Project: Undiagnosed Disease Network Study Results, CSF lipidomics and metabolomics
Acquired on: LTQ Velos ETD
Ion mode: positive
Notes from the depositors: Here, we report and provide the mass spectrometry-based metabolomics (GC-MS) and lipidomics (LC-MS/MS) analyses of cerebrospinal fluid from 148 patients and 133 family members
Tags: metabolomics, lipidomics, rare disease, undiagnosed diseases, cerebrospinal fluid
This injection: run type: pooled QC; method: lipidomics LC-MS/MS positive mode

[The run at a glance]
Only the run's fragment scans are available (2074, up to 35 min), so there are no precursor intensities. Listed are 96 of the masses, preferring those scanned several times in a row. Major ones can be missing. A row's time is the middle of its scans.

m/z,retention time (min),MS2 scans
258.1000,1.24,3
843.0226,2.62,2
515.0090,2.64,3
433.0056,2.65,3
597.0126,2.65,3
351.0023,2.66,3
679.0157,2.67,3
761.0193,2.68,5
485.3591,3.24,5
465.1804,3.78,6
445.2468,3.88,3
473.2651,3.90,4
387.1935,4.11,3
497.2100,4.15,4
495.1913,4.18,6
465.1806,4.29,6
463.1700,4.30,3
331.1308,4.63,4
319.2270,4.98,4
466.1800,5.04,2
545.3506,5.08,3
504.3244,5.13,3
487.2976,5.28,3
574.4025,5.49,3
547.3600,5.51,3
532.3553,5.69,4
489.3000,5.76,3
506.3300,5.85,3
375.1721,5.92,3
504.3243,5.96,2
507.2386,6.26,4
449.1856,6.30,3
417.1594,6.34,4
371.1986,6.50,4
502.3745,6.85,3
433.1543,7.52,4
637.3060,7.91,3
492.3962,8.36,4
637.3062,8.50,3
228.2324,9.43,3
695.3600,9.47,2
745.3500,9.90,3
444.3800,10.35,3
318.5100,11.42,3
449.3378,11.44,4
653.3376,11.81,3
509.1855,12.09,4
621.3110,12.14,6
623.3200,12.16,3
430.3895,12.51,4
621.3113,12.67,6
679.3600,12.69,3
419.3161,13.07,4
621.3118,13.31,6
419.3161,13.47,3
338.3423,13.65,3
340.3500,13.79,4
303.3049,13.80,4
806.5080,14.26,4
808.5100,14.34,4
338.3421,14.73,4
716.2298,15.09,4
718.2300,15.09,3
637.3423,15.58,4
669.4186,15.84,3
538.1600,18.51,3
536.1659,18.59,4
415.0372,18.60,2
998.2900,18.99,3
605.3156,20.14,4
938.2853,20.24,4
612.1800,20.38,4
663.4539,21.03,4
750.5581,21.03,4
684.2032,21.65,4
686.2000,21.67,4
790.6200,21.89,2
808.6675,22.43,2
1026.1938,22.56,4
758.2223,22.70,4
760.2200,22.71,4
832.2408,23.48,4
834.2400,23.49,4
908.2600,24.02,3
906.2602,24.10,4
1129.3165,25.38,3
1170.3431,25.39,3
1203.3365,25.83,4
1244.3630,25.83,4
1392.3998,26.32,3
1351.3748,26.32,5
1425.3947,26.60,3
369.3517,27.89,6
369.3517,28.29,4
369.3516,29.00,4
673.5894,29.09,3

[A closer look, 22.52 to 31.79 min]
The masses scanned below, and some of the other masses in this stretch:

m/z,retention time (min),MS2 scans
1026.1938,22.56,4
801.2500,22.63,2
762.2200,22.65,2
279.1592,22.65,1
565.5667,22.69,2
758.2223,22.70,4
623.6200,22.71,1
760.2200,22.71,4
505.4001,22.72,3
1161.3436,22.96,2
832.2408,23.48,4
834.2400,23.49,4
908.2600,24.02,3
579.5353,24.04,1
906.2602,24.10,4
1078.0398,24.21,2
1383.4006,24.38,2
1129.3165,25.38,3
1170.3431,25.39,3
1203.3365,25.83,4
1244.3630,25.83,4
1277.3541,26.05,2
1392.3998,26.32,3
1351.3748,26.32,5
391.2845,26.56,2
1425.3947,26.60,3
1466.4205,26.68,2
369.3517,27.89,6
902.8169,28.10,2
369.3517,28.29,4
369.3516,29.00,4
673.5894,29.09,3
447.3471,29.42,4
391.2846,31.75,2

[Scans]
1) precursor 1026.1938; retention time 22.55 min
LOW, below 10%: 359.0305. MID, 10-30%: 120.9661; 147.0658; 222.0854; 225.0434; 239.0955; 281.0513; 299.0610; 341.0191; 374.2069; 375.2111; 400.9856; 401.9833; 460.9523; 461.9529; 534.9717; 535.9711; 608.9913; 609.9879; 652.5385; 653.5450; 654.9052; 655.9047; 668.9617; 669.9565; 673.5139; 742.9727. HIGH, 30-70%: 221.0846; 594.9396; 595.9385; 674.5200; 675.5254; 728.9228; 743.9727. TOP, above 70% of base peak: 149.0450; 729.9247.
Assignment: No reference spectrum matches. Formula: undetermined. By mass alone: 149.0450 C5H9O5+, 147.0658 C6H11O4+.

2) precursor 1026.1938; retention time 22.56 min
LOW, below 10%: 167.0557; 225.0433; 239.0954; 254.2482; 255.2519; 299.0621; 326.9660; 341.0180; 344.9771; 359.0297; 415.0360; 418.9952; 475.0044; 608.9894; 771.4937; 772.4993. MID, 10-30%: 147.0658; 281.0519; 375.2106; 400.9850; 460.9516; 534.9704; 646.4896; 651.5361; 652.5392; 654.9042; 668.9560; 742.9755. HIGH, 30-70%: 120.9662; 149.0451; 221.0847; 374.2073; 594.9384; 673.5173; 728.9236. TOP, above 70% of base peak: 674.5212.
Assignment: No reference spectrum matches. Formula: undetermined. By mass alone: 149.0451 C5H9O5+, 147.0658 C6H11O4+.

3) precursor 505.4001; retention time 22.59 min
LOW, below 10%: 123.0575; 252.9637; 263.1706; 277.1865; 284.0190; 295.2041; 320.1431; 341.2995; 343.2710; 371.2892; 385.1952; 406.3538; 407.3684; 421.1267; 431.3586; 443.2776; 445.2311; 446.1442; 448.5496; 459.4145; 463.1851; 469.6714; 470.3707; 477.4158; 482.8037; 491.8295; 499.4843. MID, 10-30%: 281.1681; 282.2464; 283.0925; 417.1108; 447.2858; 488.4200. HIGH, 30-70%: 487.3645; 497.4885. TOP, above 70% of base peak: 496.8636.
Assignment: Ion formula probably C30H53N2O4+. A better scan would help confirm this. Much of the strong signal is not assigned to this ion.

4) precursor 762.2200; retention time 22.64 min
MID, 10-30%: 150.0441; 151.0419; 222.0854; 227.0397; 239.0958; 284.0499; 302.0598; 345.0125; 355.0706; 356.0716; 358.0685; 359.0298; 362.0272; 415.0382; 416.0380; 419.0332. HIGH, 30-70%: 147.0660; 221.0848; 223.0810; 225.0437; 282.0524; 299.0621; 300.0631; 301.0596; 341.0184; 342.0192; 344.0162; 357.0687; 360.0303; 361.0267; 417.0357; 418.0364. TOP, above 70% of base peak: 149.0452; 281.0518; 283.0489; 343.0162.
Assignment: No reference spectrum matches. Formula: undetermined. By mass alone: 149.0452 C5H9O5+, 147.0660 C6H11O4+.

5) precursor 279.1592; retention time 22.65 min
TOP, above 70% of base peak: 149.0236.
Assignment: C16H23O4+; most likely C16H22O4 as [M+H]+. No structure assigned. Estimated probability 0.78. Likely class: Benzene and substituted derivatives.
Fragment ions:
149.0236 C8H5O3+
Ranked candidates for C16H22O4 [M+H]+:
Dibutyl phthalate, CCCCOC(=O)c1ccccc1C(=O)OCCCC 30%
Diisobutyl phthalate, CC(C)COC(=O)c1ccccc1C(=O)OCC(C)C 6%
Octyl hydrogen phthalate, CCCCCCCCOC(=O)c1ccccc1C(=O)O 4%
something else 60%

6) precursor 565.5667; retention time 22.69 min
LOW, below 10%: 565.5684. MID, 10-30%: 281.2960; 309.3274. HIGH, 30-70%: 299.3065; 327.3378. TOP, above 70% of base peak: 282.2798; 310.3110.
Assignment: Composition C36H73N2O2+; not identified further. Estimated probability 1.00. Likely class: Fatty Acyls.
Fragment ions:
565.5684 precursor
327.3378 C20H43N2O+
310.3110 C20H40NO+
309.3274 C20H41N2+
299.3065 C18H39N2O+
282.2798 C18H36NO+
281.2960 C18H37N2+

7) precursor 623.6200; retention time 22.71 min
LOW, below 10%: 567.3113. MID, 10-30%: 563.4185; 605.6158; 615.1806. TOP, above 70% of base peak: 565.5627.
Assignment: Likely inorganic or metal-containing ion. A better scan would help confirm this. Estimated probability 0.78.

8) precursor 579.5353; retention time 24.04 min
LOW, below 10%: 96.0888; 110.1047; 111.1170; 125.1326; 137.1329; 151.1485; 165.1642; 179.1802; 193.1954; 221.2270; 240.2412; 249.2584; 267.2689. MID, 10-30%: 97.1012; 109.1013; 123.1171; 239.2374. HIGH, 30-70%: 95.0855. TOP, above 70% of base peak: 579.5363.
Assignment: Composition C37H71O4+; not identified further. Estimated probability 1.00. Likely class: Glycerolipids.
Fragment ions:
579.5363 precursor
267.2689 C18H35O+
249.2584 C18H33+
239.2374 C16H31O+
221.2270 C16H29+
165.1642 C12H21+
151.1485 C11H19+
137.1329 C10H17+
125.1326 C9H17+
123.1171 C9H15+
111.1170 C8H15+
109.1013 C8H13+
97.1012 C7H13+
95.0855 C7H11+

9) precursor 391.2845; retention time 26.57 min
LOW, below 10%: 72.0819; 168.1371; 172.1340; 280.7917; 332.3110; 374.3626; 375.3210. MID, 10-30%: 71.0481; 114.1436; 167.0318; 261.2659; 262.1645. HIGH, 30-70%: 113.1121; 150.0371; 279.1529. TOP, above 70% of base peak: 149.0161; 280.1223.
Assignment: Ion formula probably C24H39O4+. Much of the strong signal is not assigned to this ion.

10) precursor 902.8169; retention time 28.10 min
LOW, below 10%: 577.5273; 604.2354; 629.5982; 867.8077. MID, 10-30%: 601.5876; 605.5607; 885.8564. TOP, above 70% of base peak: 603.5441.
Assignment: Composition C57H108NO6+; not identified further. Estimated probability 0.93.

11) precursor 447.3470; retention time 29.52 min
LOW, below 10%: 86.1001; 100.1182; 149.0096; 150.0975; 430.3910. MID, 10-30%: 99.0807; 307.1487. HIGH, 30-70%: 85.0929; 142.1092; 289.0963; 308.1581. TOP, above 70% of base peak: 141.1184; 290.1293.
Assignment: Ion formula probably C28H47O4+. Much of the strong signal is not assigned to this ion.

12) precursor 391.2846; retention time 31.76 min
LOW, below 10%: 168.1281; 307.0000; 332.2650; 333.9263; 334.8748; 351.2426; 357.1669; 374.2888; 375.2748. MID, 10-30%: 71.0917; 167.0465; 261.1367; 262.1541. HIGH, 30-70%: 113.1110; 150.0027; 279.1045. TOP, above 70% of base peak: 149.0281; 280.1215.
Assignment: Ion formula probably C24H39O4+. Much of the strong signal is not assigned to this ion.

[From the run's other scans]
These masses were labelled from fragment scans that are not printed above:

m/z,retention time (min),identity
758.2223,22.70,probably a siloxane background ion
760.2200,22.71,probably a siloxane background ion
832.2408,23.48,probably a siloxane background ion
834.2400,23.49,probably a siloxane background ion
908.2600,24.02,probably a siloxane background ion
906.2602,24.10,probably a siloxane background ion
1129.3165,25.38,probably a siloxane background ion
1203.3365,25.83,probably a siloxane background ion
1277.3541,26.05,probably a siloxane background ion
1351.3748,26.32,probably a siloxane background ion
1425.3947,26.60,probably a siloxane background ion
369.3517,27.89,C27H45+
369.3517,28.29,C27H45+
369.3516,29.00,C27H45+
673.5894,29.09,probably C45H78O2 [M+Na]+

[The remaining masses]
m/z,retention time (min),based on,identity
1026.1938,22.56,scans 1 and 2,unlabelled
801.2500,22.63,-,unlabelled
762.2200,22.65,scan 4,unlabelled
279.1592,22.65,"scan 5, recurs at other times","probably C16H22O4 [M+H]+ (perhaps background, or a peak's tail)"
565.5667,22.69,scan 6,C36H73N2O2+
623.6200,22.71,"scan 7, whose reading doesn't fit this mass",unlabelled
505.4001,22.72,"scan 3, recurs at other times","tentatively C30H53N2O4+ (the spectrum may be mixed) (perhaps background, or a peak's tail)"
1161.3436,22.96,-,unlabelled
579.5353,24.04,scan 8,C37H71O4+
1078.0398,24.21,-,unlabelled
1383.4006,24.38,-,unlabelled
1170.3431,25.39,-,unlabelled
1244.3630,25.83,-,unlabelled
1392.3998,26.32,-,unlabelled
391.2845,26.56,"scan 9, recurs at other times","tentatively C24H39O4+ (the spectrum may be mixed) (perhaps background, or a peak's tail)"
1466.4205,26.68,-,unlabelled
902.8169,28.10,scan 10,C57H108NO6+
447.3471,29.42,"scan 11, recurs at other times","tentatively C28H47O4+ (the spectrum may be mixed) (perhaps background, or a peak's tail)"
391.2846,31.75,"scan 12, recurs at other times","tentatively C24H39O4+ (the spectrum may be mixed) (perhaps background, or a peak's tail)"